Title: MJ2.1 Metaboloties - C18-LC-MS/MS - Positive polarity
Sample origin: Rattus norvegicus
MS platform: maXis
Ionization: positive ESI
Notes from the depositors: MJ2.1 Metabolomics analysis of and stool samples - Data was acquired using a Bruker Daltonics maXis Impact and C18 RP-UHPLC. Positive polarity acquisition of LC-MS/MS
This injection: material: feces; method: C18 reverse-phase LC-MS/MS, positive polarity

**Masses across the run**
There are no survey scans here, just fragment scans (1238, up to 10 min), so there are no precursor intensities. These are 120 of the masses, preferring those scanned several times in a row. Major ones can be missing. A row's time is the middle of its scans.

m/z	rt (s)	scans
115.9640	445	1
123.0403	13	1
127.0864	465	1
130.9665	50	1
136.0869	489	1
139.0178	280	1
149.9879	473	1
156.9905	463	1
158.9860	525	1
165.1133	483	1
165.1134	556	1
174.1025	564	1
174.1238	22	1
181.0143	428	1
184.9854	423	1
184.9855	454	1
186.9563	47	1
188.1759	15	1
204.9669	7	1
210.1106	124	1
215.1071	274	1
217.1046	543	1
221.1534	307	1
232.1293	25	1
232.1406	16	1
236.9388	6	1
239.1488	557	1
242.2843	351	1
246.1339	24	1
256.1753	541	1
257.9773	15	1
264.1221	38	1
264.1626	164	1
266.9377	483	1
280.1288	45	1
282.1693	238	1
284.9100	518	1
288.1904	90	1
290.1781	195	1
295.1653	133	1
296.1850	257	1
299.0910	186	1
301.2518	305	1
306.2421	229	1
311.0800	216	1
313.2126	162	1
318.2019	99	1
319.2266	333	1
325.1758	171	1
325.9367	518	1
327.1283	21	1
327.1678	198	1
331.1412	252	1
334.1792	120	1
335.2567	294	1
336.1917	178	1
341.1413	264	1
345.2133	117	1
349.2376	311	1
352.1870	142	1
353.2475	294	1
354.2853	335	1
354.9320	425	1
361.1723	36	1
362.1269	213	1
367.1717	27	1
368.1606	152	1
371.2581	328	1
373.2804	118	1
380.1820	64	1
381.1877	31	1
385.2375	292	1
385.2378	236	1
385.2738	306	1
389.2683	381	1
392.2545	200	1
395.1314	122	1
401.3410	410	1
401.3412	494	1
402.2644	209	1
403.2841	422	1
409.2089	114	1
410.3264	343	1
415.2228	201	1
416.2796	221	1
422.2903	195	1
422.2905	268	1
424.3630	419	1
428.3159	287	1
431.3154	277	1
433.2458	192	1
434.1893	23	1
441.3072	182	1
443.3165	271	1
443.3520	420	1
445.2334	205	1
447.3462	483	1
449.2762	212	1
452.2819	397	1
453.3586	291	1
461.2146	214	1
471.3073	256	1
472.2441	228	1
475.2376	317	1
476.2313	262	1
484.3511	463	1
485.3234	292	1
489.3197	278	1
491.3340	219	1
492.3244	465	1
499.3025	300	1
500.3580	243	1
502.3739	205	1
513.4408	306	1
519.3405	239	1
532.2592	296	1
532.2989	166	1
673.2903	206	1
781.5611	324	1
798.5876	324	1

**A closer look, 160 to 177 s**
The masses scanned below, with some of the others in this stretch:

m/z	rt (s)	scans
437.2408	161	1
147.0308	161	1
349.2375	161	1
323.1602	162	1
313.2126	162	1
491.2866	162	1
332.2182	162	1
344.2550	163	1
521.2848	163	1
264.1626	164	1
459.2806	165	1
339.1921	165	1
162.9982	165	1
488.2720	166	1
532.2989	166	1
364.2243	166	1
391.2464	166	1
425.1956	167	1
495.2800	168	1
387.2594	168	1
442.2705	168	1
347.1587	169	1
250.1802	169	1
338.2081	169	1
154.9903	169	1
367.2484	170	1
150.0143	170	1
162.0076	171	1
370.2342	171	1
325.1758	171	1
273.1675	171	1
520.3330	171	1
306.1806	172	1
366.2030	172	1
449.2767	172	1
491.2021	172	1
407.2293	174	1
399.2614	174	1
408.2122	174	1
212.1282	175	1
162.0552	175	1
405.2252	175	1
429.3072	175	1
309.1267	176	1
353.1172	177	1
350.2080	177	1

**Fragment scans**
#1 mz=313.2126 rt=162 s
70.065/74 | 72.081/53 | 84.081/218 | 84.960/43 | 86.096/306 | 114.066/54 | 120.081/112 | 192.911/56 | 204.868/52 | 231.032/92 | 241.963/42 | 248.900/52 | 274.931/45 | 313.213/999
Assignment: Tentative composition C16H29N2O4+.
Peak formulas, by exact mass:
313.213 C16H29N2O4+ (precursor)
120.081 C8H10N+
86.096 C5H12N+
84.081 C5H10N+
72.081 C4H10N+
70.065 C4H8N+

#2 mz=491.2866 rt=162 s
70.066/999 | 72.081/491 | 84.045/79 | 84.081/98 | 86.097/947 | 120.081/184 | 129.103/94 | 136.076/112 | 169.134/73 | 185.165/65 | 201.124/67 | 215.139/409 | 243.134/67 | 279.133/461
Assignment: Ion C25H39N4O6+, likely [M+H]+ of C25H38N4O6; structure open.
Peak formulas, by exact mass:
279.133 C14H19N2O4+
243.134 C11H19N2O4+
215.139 C10H19N2O3+
201.124 C9H17N2O3+
185.165 C10H21N2O+
169.134 C9H17N2O+
136.076 C8H10NO+
129.103 C6H13N2O+
120.081 C8H10N+
86.097 C5H12N+
84.081 C5H10N+
84.045 C4H6NO+
72.081 C4H10N+
70.066 C4H8N+
Ranked candidates for C25H38N4O6 [M+H]+:
CCC(C)C(N)C(=O)NC(C(=O)N1CCCC1C(=O)NC(Cc1ccc(O)cc1)C(=O)O)C(C)C (in silico) (0.08)
CCC(C)C(NC(=O)C(N)C(C)C)C(=O)N1CCCC1C(=O)NC(Cc1ccc(O)cc1)C(=O)O (in silico) (0.03)
other (0.89)

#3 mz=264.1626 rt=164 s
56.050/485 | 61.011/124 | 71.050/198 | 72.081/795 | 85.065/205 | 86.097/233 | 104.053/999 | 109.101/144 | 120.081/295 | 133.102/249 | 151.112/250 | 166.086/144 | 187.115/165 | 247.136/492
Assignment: Tentative composition C12H26NO3S+.
Peak formulas, by exact mass:
247.136 C12H23O3S+
187.115 C10H19OS+
151.112 C10H15O+
133.102 C10H13+
120.081 C8H10N+
109.101 C8H13+
104.053 C4H10NS+
86.097 C5H12N+
85.065 C5H9O+
72.081 C4H10N+
71.050 C4H7O+
61.011 C2H5S+
56.050 C3H6N+

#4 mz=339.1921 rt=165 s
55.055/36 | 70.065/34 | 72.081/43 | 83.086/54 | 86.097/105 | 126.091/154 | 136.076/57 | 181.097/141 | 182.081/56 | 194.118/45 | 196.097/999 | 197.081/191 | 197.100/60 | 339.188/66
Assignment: Tentative composition C17H27N2O5+. This ion alone may not settle the call.
Peak formulas, by exact mass:
339.188 C17H27N2O5+ (precursor)
197.081 C10H13O4+
196.097 C10H14NO3+
194.118 C11H16NO2+
182.081 C9H12NO3+
181.097 C9H13N2O2+
136.076 C8H10NO+
126.091 C7H12NO+
86.097 C5H12N+
83.086 C6H11+
72.081 C4H10N+

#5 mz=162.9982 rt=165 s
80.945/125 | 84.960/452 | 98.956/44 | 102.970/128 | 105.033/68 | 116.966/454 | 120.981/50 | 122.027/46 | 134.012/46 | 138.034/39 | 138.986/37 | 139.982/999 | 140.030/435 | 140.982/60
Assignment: Likely inorganic or metal-containing ion. This scan alone may not settle the call.

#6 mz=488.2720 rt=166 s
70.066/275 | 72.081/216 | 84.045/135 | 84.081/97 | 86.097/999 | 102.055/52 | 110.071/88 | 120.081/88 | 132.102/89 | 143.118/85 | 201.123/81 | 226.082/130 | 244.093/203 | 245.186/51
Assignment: Tentative composition C21H38N5O8+.
Peak formulas, by exact mass:
245.186 C12H25N2O3+
244.093 C9H14N3O5+
226.082 C9H12N3O4+
201.123 C9H17N2O3+
143.118 C7H15N2O+
132.102 C6H14NO2+
120.081 C8H10N+
110.071 C5H8N3+
102.055 C4H8NO2+
86.097 C5H12N+
84.081 C5H10N+
84.045 C4H6NO+
72.081 C4H10N+
70.066 C4H8N+

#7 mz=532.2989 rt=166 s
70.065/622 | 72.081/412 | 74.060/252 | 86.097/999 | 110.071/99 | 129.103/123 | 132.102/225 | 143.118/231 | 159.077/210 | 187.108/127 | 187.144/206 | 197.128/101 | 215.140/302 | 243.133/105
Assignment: Ion C23H42N5O9+, likely [M+H]+ of C23H41N5O9; structure open. This scan alone may not settle the call.
Peak formulas, by exact mass:
243.133 C9H17N5O3+•
215.140 C10H19N2O3+
197.128 C10H17N2O2+
187.144 C9H19N2O2+
187.108 C8H15N2O3+
159.077 C6H11N2O3+
143.118 C7H15N2O+
132.102 C6H14NO2+
129.103 C6H13N2O+
110.071 C5H8N3+
86.097 C5H12N+
74.060 C3H8NO+
72.081 C4H10N+
70.065 C4H8N+

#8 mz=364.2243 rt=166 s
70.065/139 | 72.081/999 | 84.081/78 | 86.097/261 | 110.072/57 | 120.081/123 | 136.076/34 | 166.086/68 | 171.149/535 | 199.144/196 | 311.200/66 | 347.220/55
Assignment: Likely Val-Val-Phe, CC(C)C(N)C(=O)NC(C(=O)NC(Cc1ccccc1)C(=O)O)C(C)C or a close isomer (C19H29N3O4, [M+H]+). Likely class: Polypeptides.
Peak formulas, by exact mass:
199.144 C10H19N2O2+
171.149 C9H19N2O+
166.086 C9H12NO2+
120.081 C8H10N+
110.072 C5H8N3+
86.097 C5H12N+
84.081 C5H10N+
72.081 C4H10N+
70.065 C4H8N+

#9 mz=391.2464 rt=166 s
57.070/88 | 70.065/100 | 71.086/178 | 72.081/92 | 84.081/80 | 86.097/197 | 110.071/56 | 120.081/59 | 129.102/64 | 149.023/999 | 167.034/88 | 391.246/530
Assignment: Fragments with one fitting formula: 129.102 C6H13N2O+, 120.081 C8H10N+, 110.071 C5H8N3+, 86.097 C5H12N+, 84.081 C5H10N+, 72.081 C4H10N+, 71.086 C5H11+, 70.065 C4H8N+, 57.070 C4H9+. Possible markers: 86.097 (leucine or isoleucine immonium).

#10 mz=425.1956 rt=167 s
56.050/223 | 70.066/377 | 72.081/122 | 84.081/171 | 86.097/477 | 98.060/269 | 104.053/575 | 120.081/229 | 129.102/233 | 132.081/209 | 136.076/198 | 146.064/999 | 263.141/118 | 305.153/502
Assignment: Tentative formulas, best first: C17H33N2O8S+ 0.11. Fragments with one fitting formula: 136.076 C8H10NO+, 132.081 C9H10N+, 129.102 C6H13N2O+, 120.081 C8H10N+, 98.060 C5H8NO+, 86.097 C5H12N+, 84.081 C5H10N+, 72.081 C4H10N+, 70.066 C4H8N+, 56.050 C3H6N+. Possible markers: 136.076 (tyrosine immonium), 120.081 (phenylalanine immonium), 86.097 (leucine or isoleucine immonium).

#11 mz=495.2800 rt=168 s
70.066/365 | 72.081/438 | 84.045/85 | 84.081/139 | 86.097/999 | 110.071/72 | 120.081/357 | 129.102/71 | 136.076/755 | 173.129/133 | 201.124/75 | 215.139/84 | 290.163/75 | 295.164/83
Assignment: Ion C24H39N4O7+, likely [M+H]+ of C24H38N4O7; structure open. Likely class: Polypeptides.
Peak formulas, by exact mass:
295.164 C15H23N2O4+
215.139 C10H19N2O3+
201.124 C9H17N2O3+
173.129 C8H17N2O2+
136.076 C8H10NO+
129.102 C6H13N2O+
120.081 C8H10N+
110.071 C5H8N3+
86.097 C5H12N+
84.081 C5H10N+
84.045 C4H6NO+
72.081 C4H10N+
70.066 C4H8N+
Ranked candidates for C24H38N4O7 [M+H]+:
CCC(C)C(NC(=O)C(N)CO)C(=O)NC(C(=O)NC(Cc1ccc(O)cc1)C(=O)O)C(C)CC (in silico) (0.06)
CCC(C)C(NC(=O)C(N)CO)C(=O)NC(CC(C)C)C(=O)NC(Cc1ccc(O)cc1)C(=O)O (in silico) (0.04)
other (0.90)

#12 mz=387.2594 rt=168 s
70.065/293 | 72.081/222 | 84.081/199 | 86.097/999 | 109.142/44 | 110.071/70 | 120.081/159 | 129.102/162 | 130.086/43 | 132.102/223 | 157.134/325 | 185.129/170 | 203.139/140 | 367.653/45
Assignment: Ion C18H35N4O5+, likely [M+H]+ of C18H34N4O5; structure open.
Peak formulas, by exact mass:
203.139 C9H19N2O3+
185.129 C9H17N2O2+
157.134 C8H17N2O+
132.102 C6H14NO2+
130.086 C6H12NO2+
129.102 C6H13N2O+
120.081 C8H10N+
110.071 C5H8N3+
86.097 C5H12N+
84.081 C5H10N+
72.081 C4H10N+
70.065 C4H8N+
Ranked candidates for C18H34N4O5 [M+H]+:
CCC(C)C(N)C(=O)NC(C)C(=O)NC(C)C(=O)NC(C(=O)O)C(C)CC (0.09)
CCC(C)C(NC(=O)C(NC(=O)C(C)NC(=O)C(C)N)C(C)CC)C(=O)O (0.06)
CCC(C)C(NC(=O)C(C)NC(=O)C(C)NC(=O)C(N)CC(C)C)C(=O)O (in silico) (0.03)
other (0.82)

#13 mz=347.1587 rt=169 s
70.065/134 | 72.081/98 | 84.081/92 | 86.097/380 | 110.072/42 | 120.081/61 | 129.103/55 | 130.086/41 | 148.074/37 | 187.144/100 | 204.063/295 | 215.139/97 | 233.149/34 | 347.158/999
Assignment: Fragments with one fitting formula: 130.086 C6H12NO2+, 129.103 C6H13N2O+, 120.081 C8H10N+, 86.097 C5H12N+, 84.081 C5H10N+, 72.081 C4H10N+, 70.065 C4H8N+. Possible markers: 120.081 (phenylalanine immonium), 86.097 (leucine or isoleucine immonium), 84.081 (lysine or pipecolate immonium).

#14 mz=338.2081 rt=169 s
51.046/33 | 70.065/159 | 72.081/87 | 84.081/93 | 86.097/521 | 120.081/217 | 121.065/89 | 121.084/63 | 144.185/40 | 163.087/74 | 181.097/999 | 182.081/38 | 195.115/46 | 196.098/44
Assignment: Tentative formulas, best first: C17H28N3O4+ 0.28. Fragments with one fitting formula: 121.065 C8H9O+, 120.081 C8H10N+, 86.097 C5H12N+, 84.081 C5H10N+, 72.081 C4H10N+, 70.065 C4H8N+. Possible markers: 120.081 (phenylalanine immonium), 86.097 (leucine or isoleucine immonium), 70.065 (proline immonium).

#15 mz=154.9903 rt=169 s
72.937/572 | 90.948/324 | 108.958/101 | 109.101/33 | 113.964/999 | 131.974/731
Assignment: Likely inorganic or metal-containing ion.

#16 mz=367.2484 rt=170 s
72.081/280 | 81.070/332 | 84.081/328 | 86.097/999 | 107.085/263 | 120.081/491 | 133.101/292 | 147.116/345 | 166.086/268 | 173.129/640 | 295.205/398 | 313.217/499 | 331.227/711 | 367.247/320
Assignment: Losses from the precursor: 2 H2O to 331.227, 3 H2O to 313.217. Fragments with one fitting formula: 173.129 C8H17N2O2+, 147.116 C11H15+, 133.101 C10H13+, 120.081 C8H10N+, 107.085 C8H11+, 86.097 C5H12N+, 84.081 C5H10N+, 81.070 C6H9+, 72.081 C4H10N+. Possible markers: 120.081 (phenylalanine immonium), 86.097 (leucine or isoleucine immonium), 84.081 (lysine or pipecolate immonium).

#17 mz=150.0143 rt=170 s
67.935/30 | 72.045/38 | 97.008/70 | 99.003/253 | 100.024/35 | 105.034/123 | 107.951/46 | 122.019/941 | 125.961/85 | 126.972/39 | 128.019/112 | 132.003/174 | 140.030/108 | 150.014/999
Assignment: Losses from the precursor: H2O to 132.003, CO to 122.019.

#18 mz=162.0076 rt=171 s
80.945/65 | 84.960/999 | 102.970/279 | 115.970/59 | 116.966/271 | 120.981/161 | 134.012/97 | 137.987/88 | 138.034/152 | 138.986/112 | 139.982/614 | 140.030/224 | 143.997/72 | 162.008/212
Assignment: Likely inorganic or metal-containing ion.

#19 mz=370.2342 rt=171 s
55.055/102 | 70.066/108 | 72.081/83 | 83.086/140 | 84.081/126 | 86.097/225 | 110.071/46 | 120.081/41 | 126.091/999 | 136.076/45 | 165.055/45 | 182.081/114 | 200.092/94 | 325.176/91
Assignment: Tentative composition C18H32N3O5+. This ion alone may not settle the call.
Peak formulas, by exact mass:
325.176 C16H25N2O5+
200.092 C9H14NO4+
182.081 C9H12NO3+
165.055 C9H9O3+
136.076 C8H10NO+
126.091 C7H12NO+
120.081 C8H10N+
110.071 C5H8N3+
86.097 C5H12N+
84.081 C5H10N+
83.086 C6H11+
72.081 C4H10N+
70.066 C4H8N+
55.055 C4H7+

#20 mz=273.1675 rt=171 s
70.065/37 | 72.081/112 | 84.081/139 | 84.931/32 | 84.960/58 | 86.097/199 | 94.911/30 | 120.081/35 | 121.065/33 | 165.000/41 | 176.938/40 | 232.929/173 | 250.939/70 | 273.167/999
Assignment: Likely inorganic or metal-containing ion. This scan alone may not settle the call.

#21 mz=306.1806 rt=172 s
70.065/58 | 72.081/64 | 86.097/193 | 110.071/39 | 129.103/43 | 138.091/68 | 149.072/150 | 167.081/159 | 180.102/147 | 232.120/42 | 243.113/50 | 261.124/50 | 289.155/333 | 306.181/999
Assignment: Ion formula C16H24N3O3+; adduct and structure open. This scan alone may not settle the call.
Peak formulas, by exact mass:
306.181 C16H24N3O3+ (precursor)
289.155 C16H21N2O3+
261.124 C14H17N2O3+
243.113 C14H15N2O2+
232.120 C13H16N2O2+•
180.102 C10H14NO2+
167.081 C8H11N2O2+
149.072 C8H9N2O+
138.091 C8H12NO+
129.103 C6H13N2O+
110.071 C5H8N3+
86.097 C5H12N+
72.081 C4H10N+
70.065 C4H8N+

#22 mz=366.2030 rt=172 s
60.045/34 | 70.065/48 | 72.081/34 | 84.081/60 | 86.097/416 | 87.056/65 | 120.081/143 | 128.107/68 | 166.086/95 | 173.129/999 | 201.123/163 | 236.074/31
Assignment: Tentatively Ser-Leu-Phe, CC(C)CC(NC(=O)C(N)CO)C(=O)NC(Cc1ccccc1)C(=O)O or a related isomer (C18H27N3O5, [M+H]+). Likely class: Polypeptides.
Peak formulas, by exact mass:
201.123 C9H17N2O3+
173.129 C8H17N2O2+
166.086 C9H12NO2+
128.107 C7H14NO+
120.081 C8H10N+
87.056 C3H7N2O+
86.097 C5H12N+
84.081 C5H10N+
70.065 C4H8N+
Ranked candidates for C18H27N3O5 [M+H]+:
Ser-Leu-Phe, CC(C)CC(NC(=O)C(N)CO)C(=O)NC(Cc1ccccc1)C(=O)O (0.26)
Ser-Ile-Phe, CCC(C)C(NC(=O)C(N)CO)C(=O)NC(Cc1ccccc1)C(=O)O (0.07)
other (0.67)

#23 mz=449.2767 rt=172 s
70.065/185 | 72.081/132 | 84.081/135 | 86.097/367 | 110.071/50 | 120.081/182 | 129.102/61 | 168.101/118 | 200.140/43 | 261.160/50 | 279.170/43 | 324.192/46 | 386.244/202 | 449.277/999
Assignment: Tentative composition C23H37N4O5+. This scan alone may not settle the call.
Peak formulas, by exact mass:
449.277 C23H37N4O5+ (precursor)
386.244 C22H32N3O3+
324.192 C16H26N3O4+
279.170 C15H23N2O3+
261.160 C15H21N2O2+
200.140 C9H18N3O2+
168.101 C9H14NO2+
129.102 C6H13N2O+
120.081 C8H10N+
110.071 C5H8N3+
86.097 C5H12N+
84.081 C5H10N+
72.081 C4H10N+
70.065 C4H8N+

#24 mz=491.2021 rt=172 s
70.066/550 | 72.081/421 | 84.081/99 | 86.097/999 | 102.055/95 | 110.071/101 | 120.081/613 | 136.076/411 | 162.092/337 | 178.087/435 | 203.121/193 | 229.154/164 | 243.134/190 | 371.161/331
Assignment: Tentative formulas, best first: C24H31N2O9+ 0.48. Fragments with one fitting formula: 136.076 C8H10NO+, 120.081 C8H10N+, 110.071 C5H8N3+, 102.055 C4H8NO2+, 86.097 C5H12N+, 84.081 C5H10N+, 72.081 C4H10N+, 70.066 C4H8N+. Possible markers: 136.076 (tyrosine immonium), 120.081 (phenylalanine immonium), 86.097 (leucine or isoleucine immonium).

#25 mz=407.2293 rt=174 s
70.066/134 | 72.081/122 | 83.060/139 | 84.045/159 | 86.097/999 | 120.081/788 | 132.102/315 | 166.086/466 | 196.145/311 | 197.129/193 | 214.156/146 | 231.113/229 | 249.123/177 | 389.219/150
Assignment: Tentatively Gln-Leu-Phe, CC(C)CC(NC(=O)C(N)CCC(N)=O)C(=O)NC(Cc1ccccc1)C(=O)O or a related isomer (C20H30N4O5, [M+H]+). Likely class: Polypeptides.
Peak formulas, by exact mass:
389.219 C20H29N4O4+
249.123 C13H17N2O3+
231.113 C13H15N2O2+
214.156 C10H20N3O2+
197.129 C10H17N2O2+
196.145 C10H18N3O+
166.086 C9H12NO2+
132.102 C6H14NO2+
120.081 C8H10N+
86.097 C5H12N+
84.045 C4H6NO+
83.060 C4H7N2+
72.081 C4H10N+
70.066 C4H8N+

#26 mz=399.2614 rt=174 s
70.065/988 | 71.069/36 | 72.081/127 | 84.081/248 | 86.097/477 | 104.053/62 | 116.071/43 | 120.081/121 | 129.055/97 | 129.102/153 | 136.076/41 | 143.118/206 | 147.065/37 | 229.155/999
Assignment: Ion C19H35N4O5+, likely [M+H]+ of C19H34N4O5; structure open.
Peak formulas, by exact mass:
229.155 C11H21N2O3+
143.118 C7H15N2O+
136.076 C8H10NO+
129.102 C6H13N2O+
129.055 C6H9O3+
120.081 C8H10N+
116.071 C5H10NO2+
86.097 C5H12N+
84.081 C5H10N+
72.081 C4H10N+
70.065 C4H8N+
Ranked candidates for C19H34N4O5 [M+H]+:
CCC(C)C(NC(=O)C1CCCN1C(=O)C(NC(=O)C(C)N)C(C)C)C(=O)O (0.10)
other (0.90)

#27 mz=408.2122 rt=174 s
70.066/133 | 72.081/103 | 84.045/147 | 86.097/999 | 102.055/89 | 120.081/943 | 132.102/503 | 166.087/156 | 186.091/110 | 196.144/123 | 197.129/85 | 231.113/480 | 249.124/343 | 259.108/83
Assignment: Ion C20H30N3O6+, likely [M+H]+ of C20H29N3O6; structure open. Likely class: Polypeptides.
Peak formulas, by exact mass:
259.108 C14H15N2O3+
249.124 C13H17N2O3+
231.113 C13H15N2O2+
197.129 C10H17N2O2+
196.144 C10H18N3O+
186.091 C12H12NO+
166.087 C9H12NO2+
132.102 C6H14NO2+
120.081 C8H10N+
102.055 C4H8NO2+
86.097 C5H12N+
84.045 C4H6NO+
72.081 C4H10N+
70.066 C4H8N+
Ranked candidates for C20H29N3O6 [M+H]+:
Glu-Phe-Ile, CCC(C)C(NC(=O)C(Cc1ccccc1)NC(=O)C(N)CCC(=O)O)C(=O)O (0.10)
Glu-Ile-Phe, CCC(C)C(NC(=O)C(N)CCC(=O)O)C(=O)NC(Cc1ccccc1)C(=O)O (0.07)
other (0.83)

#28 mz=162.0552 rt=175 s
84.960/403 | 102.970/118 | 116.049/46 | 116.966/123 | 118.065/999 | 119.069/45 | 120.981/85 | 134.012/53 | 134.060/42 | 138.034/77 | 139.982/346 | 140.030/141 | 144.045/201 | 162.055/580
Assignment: Tentatively Indole-3-carboxylic acid, O=C(O)c1c[nH]c2ccccc12 or a related isomer (C9H7NO2, [M+H]+). Likely class: Indoles and derivatives.
Peak formulas, by exact mass:
162.055 C9H8NO2+ (precursor)
144.045 C9H6NO+
134.060 C8H8NO+
118.065 C8H8N+
116.049 C8H6N+
Ranked candidates for C9H7NO2 [M+H]+:
Indole-3-carboxylic acid, O=C(O)c1c[nH]c2ccccc12 (0.49)
other (0.51)

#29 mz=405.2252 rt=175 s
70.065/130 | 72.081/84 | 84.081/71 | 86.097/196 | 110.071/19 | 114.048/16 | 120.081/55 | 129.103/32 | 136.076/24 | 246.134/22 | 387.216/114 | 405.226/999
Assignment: Losses from the precursor: H2O to 387.216. Fragments with one fitting formula: 136.076 C8H10NO+, 129.103 C6H13N2O+, 120.081 C8H10N+, 110.071 C5H8N3+, 86.097 C5H12N+, 84.081 C5H10N+, 72.081 C4H10N+, 70.065 C4H8N+. Possible markers: 120.081 (phenylalanine immonium), 86.097 (leucine or isoleucine immonium), 84.081 (lysine or pipecolate immonium).

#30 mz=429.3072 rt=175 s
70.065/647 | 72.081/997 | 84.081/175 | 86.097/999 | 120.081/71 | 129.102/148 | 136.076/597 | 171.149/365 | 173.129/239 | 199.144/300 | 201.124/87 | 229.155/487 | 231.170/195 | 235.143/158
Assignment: Ion C21H41N4O5+, likely [M+H]+ of C21H40N4O5; structure open.
Peak formulas, by exact mass:
235.143 C13H19N2O2+
231.170 C11H23N2O3+
229.155 C11H21N2O3+
201.124 C9H17N2O3+
199.144 C10H19N2O2+
173.129 C8H17N2O2+
171.149 C9H19N2O+
136.076 C8H10NO+
129.102 C6H13N2O+
120.081 C8H10N+
86.097 C5H12N+
84.081 C5H10N+
72.081 C4H10N+
70.065 C4H8N+

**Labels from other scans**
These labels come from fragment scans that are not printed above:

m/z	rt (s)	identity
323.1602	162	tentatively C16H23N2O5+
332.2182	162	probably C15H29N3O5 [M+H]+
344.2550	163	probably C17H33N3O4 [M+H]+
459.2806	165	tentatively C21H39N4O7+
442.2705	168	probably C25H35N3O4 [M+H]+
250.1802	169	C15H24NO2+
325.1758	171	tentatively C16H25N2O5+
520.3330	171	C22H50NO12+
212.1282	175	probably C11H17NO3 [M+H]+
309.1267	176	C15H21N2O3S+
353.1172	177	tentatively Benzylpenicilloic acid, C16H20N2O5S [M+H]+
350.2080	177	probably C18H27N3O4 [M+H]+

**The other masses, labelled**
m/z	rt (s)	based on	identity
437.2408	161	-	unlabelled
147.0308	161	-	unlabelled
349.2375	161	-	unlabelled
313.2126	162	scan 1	tentatively C16H29N2O4+
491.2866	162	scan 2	probably C25H38N4O6 [M+H]+
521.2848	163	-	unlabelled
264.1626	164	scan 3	tentatively C12H26NO3S+
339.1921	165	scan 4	tentatively C17H27N2O5+
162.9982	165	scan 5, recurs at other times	probably an inorganic or metal-containing ion (perhaps background, or a peak's tail)
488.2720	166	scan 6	tentatively C21H38N5O8+
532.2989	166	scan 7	probably C23H41N5O9 [M+H]+
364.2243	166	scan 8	likely Val-Val-Phe or an isomer, C19H29N3O4 [M+H]+
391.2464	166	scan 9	unlabelled
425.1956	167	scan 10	unlabelled
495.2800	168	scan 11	probably C24H38N4O7 [M+H]+
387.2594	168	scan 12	probably C18H34N4O5 [M+H]+
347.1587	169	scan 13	unlabelled
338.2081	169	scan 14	unlabelled
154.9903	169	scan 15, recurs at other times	probably an inorganic or metal-containing ion (perhaps background, or a peak's tail)
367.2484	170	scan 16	unlabelled
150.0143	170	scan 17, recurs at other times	unlabelled (perhaps background, or a peak's tail)
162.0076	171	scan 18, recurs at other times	probably an inorganic or metal-containing ion (perhaps background, or a peak's tail)
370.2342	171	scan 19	tentatively C18H32N3O5+
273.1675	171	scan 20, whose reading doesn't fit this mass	unlabelled
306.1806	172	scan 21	probably C16H24N3O3+
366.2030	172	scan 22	tentatively Ser-Leu-Phe or an isomer, C18H27N3O5 [M+H]+
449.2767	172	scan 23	tentatively C23H37N4O5+
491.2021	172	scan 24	unlabelled
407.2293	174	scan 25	tentatively Gln-Leu-Phe or an isomer, C20H30N4O5 [M+H]+
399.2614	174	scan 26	probably C19H34N4O5 [M+H]+
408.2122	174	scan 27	probably C20H29N3O6 [M+H]+
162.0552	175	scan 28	tentatively Indole-3-carboxylic acid or an isomer, C9H7NO2 [M+H]+
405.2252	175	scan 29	unlabelled
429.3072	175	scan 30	probably C21H40N4O5 [M+H]+